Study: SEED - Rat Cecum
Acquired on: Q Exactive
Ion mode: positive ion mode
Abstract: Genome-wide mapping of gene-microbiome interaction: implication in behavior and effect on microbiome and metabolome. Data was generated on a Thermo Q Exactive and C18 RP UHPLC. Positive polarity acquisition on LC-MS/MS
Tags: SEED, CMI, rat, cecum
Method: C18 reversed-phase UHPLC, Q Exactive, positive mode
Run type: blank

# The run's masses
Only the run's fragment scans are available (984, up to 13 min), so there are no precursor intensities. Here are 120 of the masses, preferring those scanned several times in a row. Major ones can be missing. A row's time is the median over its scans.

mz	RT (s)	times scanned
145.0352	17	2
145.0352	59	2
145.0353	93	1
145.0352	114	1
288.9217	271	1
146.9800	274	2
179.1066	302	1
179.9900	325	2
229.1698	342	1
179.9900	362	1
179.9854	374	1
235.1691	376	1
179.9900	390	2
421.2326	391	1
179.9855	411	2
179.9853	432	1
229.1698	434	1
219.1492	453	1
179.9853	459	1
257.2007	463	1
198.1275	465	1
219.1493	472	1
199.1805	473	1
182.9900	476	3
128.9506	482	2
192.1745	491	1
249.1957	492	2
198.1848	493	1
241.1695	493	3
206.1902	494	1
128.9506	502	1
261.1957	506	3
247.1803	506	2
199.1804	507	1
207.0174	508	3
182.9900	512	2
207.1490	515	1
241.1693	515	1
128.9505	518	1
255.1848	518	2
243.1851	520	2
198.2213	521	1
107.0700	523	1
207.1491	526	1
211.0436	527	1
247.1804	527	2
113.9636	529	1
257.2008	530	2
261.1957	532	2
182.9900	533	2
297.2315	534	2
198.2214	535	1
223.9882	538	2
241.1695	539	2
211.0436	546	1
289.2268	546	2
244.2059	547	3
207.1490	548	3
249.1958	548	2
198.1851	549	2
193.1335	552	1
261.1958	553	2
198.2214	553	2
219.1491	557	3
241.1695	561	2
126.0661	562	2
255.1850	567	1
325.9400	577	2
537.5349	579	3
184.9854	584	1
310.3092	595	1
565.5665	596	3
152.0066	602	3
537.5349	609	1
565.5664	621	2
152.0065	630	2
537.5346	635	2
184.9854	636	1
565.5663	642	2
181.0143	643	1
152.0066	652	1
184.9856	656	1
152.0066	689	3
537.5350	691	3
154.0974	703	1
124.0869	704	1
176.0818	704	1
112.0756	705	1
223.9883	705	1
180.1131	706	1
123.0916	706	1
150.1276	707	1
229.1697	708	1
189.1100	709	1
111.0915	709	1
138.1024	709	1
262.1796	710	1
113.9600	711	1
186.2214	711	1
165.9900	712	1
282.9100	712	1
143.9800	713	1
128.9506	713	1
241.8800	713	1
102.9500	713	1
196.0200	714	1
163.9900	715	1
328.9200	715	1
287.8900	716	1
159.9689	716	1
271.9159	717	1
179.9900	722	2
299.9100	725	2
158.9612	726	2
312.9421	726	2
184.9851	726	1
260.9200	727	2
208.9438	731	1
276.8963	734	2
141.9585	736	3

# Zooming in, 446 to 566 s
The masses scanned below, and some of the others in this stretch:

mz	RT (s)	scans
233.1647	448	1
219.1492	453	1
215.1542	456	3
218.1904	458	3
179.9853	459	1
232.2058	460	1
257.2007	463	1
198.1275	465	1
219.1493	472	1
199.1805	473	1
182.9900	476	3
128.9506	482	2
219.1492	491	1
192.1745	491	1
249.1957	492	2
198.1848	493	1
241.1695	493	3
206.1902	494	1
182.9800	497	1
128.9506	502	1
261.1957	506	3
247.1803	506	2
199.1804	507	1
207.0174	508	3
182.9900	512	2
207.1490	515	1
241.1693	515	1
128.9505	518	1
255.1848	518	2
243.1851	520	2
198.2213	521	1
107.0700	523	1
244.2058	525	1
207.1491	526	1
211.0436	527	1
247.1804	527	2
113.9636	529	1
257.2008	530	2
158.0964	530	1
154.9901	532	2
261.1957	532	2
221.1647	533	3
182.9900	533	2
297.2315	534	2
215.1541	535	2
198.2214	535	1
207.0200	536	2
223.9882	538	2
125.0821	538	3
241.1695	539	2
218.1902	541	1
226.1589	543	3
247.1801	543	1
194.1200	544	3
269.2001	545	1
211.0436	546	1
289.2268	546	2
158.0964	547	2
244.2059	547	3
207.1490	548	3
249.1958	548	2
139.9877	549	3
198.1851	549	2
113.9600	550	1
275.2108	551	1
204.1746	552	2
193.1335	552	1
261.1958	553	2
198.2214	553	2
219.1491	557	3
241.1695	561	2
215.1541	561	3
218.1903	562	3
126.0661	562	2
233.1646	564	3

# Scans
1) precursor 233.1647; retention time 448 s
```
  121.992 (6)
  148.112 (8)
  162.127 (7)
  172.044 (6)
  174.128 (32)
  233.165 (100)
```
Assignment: C14H21N2O+; most likely C14H20N2O as [M+H]+. No structure assigned. Confidence 0.89.
Peaks:
- m/z 233.165 C14H21N2O+ precursor
- m/z 174.128 C12H16N+ loss of C2H5NO
- m/z 162.127 C11H16N+ loss of C3H5NO
- m/z 148.112 C10H14N+ loss of C4H7NO

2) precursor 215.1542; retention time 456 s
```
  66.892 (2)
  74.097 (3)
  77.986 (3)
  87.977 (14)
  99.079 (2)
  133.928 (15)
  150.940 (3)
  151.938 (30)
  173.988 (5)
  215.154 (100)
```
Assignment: Reads as inorganic or metal-containing ion. Confidence 0.80.

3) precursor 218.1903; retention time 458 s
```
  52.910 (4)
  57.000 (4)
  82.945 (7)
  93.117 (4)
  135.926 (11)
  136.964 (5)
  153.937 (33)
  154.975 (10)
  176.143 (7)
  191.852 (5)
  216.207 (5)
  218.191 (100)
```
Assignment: Composition C15H24N+; not identified further. This scan alone may not settle the call.

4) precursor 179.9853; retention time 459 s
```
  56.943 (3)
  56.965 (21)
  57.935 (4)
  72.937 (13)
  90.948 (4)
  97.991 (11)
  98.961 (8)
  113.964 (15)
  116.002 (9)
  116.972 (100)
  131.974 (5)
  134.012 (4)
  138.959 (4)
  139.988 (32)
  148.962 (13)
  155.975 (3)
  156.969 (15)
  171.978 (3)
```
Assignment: Reads as iron adduct ion (FeC5H6N3O+). Confidence 0.97.

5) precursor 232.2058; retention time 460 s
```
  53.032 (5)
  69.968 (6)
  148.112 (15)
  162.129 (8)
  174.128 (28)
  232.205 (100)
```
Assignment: C16H26N+; most likely C16H25N as [M+H]+. No structure assigned. Confidence 0.73.
Peaks:
- m/z 232.205 C16H26N+ precursor
- m/z 174.128 C12H16N+ loss of C4H10
- m/z 148.112 C10H14N+ loss of C6H12
Chance of each structure for C16H25N [M+H]+:
- N,2-dimethyl-N-(3-methylbut-1-en-2-yl)-5-propan-2-ylaniline, C=C(C(C)C)N(C)c1cc(C(C)C)ccc1C (9%)
- N-[2,6-di(propan-2-yl)phenyl]-2-methylpropan-1-imine, CC(C)C=Nc1c(C(C)C)cccc1C(C)C (8%)
- none of these (83%)

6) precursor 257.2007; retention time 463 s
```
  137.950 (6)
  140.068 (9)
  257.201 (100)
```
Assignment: Best ion formula, uncertain: C17H25N2+. This scan alone may not settle the call.

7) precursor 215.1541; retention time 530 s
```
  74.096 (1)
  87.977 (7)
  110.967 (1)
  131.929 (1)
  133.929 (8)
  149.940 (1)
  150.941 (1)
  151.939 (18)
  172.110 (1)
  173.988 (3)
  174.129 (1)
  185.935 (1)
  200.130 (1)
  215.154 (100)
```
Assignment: Reads as inorganic or metal-containing ion. Confidence 0.80.

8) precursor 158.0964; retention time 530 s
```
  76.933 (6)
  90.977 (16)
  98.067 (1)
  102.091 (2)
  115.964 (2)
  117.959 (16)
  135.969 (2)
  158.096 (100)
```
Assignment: Reads as inorganic or metal-containing ion. This scan alone may not settle the call. Confidence 0.78.

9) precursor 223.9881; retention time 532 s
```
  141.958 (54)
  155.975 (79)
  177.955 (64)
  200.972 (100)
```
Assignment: Reads as inorganic or metal-containing ion. Confidence 0.65.

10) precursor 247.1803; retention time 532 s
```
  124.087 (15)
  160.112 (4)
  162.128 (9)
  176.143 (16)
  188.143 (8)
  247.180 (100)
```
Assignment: Best ion formula, uncertain: C15H23N2O+. This scan alone may not settle the call. Confidence 0.72.
Peaks:
- m/z 247.180 C15H23N2O+ precursor
- m/z 188.143 C13H18N+ loss of C2H5NO
- m/z 176.143 C12H18N+ loss of C3H5NO
- m/z 162.128 C11H16N+ loss of C4H7NO
- m/z 160.112 C11H14N+ loss of C4H9NO

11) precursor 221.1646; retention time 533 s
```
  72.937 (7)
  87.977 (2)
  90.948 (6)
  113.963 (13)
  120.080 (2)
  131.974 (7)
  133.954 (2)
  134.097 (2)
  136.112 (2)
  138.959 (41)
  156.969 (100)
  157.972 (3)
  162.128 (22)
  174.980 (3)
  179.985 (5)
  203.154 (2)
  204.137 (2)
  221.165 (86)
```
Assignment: Reads as inorganic or metal-containing ion. Confidence 0.80.

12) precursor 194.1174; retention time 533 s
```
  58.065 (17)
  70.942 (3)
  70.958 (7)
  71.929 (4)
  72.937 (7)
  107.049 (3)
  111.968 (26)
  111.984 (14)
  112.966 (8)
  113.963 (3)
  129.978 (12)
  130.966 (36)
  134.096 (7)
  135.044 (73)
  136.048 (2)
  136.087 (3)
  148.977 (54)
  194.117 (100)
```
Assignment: C11H16NO2+; most likely C11H16NO2 as [M]+. No structure assigned.

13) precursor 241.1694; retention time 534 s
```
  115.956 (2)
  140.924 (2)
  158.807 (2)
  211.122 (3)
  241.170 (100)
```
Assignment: C16H21N2+; most likely C16H20N2 as [M+H]+. No structure assigned.

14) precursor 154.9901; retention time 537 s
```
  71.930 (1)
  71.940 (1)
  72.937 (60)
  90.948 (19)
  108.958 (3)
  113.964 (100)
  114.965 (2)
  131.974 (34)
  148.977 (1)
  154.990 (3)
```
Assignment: Reads as inorganic or metal-containing ion. Confidence 0.80.

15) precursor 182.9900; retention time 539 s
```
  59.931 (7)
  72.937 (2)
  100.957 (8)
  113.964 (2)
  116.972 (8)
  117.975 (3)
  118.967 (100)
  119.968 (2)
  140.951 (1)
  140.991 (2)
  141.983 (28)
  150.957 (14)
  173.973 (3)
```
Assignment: Reads as inorganic or metal-containing ion. Confidence 0.80.

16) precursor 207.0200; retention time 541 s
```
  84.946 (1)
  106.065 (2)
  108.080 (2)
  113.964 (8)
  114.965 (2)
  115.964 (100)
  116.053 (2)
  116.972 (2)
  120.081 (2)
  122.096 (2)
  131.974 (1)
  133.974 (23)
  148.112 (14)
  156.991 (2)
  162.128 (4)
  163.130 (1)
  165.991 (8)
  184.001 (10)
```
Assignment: Reads as inorganic or metal-containing ion. This scan alone may not settle the call. Confidence 0.78.

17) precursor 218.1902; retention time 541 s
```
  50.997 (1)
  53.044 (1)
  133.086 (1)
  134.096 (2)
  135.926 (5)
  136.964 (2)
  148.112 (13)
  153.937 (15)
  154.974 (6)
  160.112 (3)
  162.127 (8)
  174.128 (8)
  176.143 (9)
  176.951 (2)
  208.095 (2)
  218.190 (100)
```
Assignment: Best ion formula, uncertain: C15H24N+. Confidence 0.63.
Peaks:
- m/z 218.190 C15H24N+ precursor
- m/z 176.143 C12H18N+ loss of C3H6
- m/z 174.128 C12H16N+ loss of C3H8
- m/z 162.127 C11H16N+ loss of C4H8
- m/z 160.112 C11H14N+ loss of C4H10
- m/z 148.112 C10H14N+ loss of C5H10
- m/z 134.096 C9H12N+ loss of C6H12
Chance of each structure for C15H23N [M+H]+:
- 3,5,5,8,8-pentamethyl-6,7-dihydronaphthalen-2-amine, Cc1cc2c(cc1N)C(C)(C)CCC2(C)C (21%)
- Myrmicarin 217, CCCc1c(CC)c2n3c1CCC3CCC2 (15%)
- none of these (64%)

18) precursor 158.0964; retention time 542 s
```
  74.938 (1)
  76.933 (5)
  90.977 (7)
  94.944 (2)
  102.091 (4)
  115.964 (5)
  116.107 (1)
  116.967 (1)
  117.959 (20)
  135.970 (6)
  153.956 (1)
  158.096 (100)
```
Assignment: Reads as inorganic or metal-containing ion. Confidence 0.80.

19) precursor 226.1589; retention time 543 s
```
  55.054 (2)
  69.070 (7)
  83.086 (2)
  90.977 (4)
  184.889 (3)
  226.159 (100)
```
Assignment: Best ion formula, uncertain: C16H20N+. Confidence 0.72.
Peaks:
- m/z 226.159 C16H20N+ precursor
- m/z 83.086 C6H11+ loss of C10H9N
- m/z 69.070 C5H9+ loss of C11H11N
- m/z 55.054 C4H7+ loss of C12H13N

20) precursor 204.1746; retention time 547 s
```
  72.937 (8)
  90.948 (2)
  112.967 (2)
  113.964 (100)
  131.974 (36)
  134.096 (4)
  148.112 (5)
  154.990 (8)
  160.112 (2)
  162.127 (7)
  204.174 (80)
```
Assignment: Best ion formula, uncertain: C14H22N+. This spectrum alone may not be enough to confirm it. Some main peaks are unassigned, so the spectrum may be mixed.

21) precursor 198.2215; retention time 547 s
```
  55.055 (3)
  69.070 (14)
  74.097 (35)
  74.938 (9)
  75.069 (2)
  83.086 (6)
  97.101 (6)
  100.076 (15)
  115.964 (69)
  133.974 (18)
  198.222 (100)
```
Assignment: C13H28N+; most likely C13H27N as [M+H]+. No structure assigned.

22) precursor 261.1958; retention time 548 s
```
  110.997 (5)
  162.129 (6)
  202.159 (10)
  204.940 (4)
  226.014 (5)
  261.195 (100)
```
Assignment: C16H25N2O+; most likely C16H24N2O as [M+H]+. No structure assigned. Confidence 0.81.
Peaks:
- m/z 261.195 C16H25N2O+ precursor
- m/z 202.159 C14H20N+ loss of C2H5NO
- m/z 162.129 C11H16N+ loss of C5H9NO
Chance of each structure for C16H24N2O [M+H]+:
- CC(=NO)C(C)(C)N1CCC(c2ccccc2)CC1 (10%)
- CC1CC2CC3=C(CCC(=O)N3)C3(C1)NCCCC23 (5%)
- none of these (85%)

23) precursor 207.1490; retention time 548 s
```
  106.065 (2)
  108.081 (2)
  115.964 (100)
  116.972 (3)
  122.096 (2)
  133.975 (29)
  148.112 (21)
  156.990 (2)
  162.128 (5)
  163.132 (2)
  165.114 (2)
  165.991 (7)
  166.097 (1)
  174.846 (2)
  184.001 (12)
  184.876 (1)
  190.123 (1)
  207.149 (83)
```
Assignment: Best ion formula, uncertain: C12H19N2O+. Another ion of the same compound would help confirm this.

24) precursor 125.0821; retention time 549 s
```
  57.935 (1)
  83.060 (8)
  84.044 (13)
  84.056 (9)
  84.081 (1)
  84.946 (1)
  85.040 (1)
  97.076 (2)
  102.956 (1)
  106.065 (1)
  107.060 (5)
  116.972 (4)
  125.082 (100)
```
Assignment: Best ion formula, uncertain: C5H9N4+.

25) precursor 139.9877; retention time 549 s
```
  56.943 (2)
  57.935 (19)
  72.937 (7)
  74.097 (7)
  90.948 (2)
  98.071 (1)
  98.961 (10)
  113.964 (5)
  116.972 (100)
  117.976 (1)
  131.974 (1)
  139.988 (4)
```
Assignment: Reads as nickel adduct ion (NiC4H6N2+). Confidence 0.60.

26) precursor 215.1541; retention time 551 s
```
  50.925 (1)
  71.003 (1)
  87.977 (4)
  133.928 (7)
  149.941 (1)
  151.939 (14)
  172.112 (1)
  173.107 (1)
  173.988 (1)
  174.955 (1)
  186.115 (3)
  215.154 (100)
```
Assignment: Reads as inorganic or metal-containing ion. Confidence 0.80.

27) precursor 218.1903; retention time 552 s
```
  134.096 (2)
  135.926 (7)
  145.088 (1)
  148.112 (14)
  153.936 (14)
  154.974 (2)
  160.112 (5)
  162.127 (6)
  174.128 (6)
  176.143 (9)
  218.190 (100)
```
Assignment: Best ion formula, uncertain: C15H24N+. Confidence 0.63.
Peaks:
- m/z 218.190 C15H24N+ precursor
- m/z 176.143 C12H18N+ loss of C3H6
- m/z 174.128 C12H16N+ loss of C3H8
- m/z 162.127 C11H16N+ loss of C4H8
- m/z 160.112 C11H14N+ loss of C4H10
- m/z 148.112 C10H14N+ loss of C5H10
- m/z 134.096 C9H12N+ loss of C6H12
Chance of each structure for C15H23N [M+H]+:
- 3,5,5,8,8-pentamethyl-6,7-dihydronaphthalen-2-amine, Cc1cc2c(cc1N)C(C)(C)CCC2(C)C (21%)
- Myrmicarin 217, CCCc1c(CC)c2n3c1CCC3CCC2 (15%)
- none of these (64%)

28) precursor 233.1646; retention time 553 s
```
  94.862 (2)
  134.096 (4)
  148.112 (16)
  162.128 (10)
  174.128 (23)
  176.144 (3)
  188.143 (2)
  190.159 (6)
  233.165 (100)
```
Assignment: C14H21N2O+; most likely C14H20N2O as [M+H]+. No structure assigned. Confidence 0.80.
Peaks:
- m/z 233.165 C14H21N2O+ precursor
- m/z 190.159 C13H20N+ loss of HNCO
- m/z 188.143 C13H18N+ loss of CH3NO
- m/z 176.144 C12H18N+ loss of C2H3NO
- m/z 174.128 C12H16N+ loss of C2H5NO
- m/z 162.128 C11H16N+ loss of C3H5NO
- m/z 148.112 C10H14N+ loss of C4H7NO
- m/z 134.096 C9H12N+ loss of C5H9NO

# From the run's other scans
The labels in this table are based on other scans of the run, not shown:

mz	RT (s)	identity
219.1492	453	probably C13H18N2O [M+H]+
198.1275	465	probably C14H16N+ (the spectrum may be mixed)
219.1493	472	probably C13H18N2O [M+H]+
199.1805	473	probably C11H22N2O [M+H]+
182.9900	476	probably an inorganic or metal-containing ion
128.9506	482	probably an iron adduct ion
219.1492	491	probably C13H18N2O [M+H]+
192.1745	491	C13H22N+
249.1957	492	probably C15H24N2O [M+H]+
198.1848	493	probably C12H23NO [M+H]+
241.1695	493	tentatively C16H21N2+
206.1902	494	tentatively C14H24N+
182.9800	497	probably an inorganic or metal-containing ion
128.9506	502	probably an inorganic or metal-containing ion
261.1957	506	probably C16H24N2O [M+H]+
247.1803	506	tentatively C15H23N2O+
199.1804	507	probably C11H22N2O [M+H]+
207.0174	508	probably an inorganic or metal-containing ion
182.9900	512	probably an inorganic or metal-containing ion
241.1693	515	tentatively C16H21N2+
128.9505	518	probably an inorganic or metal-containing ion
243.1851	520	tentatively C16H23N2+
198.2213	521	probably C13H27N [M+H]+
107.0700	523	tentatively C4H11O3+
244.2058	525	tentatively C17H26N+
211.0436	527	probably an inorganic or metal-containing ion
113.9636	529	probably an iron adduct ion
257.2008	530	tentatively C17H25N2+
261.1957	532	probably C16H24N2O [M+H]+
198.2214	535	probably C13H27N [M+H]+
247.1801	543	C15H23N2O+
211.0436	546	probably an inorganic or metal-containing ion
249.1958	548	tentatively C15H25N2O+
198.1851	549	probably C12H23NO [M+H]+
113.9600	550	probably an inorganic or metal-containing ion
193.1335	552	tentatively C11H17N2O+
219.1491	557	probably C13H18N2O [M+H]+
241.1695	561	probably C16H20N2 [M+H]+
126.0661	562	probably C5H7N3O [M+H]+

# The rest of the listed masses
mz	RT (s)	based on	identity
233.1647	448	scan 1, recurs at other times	probably C14H20N2O [M+H]+ (perhaps background, or a peak's tail)
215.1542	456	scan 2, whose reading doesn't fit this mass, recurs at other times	unknown (perhaps background, or a peak's tail)
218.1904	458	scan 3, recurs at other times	probably C15H24N+ (perhaps background, or a peak's tail)
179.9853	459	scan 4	probably an iron adduct ion
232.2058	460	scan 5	probably C16H25N [M+H]+
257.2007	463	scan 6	tentatively C17H25N2+
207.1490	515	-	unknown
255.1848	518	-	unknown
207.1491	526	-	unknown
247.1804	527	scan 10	tentatively C15H23N2O+
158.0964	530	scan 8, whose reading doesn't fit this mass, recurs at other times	unknown (perhaps background, or a peak's tail)
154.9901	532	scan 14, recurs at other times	probably an inorganic or metal-containing ion (perhaps background, or a peak's tail)
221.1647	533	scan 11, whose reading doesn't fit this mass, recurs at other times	unknown (perhaps background, or a peak's tail)
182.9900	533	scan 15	probably an inorganic or metal-containing ion
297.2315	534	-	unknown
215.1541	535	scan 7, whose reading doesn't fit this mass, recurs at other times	unknown (perhaps background, or a peak's tail)
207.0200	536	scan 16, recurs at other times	probably an inorganic or metal-containing ion (perhaps background, or a peak's tail)
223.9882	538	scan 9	probably an inorganic or metal-containing ion
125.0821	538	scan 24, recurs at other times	tentatively C5H9N4+ (perhaps background, or a peak's tail)
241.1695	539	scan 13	probably C16H20N2 [M+H]+
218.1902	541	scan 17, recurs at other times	tentatively C15H24N+ (perhaps background, or a peak's tail)
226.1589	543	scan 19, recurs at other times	tentatively C16H20N+ (perhaps background, or a peak's tail)
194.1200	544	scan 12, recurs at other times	probably C11H16NO2 [M]+ (perhaps background, or a peak's tail)
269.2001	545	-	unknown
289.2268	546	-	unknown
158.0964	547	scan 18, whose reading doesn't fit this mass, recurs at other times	unknown (perhaps background, or a peak's tail)
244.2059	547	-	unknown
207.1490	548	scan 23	tentatively C12H19N2O+
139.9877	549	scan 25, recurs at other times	probably a nickel adduct ion (perhaps background, or a peak's tail)
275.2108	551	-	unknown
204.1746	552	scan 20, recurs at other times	tentatively C14H22N+ (the spectrum may be mixed) (perhaps background, or a peak's tail)
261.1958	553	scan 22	probably C16H24N2O [M+H]+
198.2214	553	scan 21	probably C13H27N [M+H]+
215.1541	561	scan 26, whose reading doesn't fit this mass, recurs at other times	unknown (perhaps background, or a peak's tail)
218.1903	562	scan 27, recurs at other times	tentatively C15H24N+ (perhaps background, or a peak's tail)
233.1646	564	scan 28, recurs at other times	probably C14H20N2O [M+H]+ (perhaps background, or a peak's tail)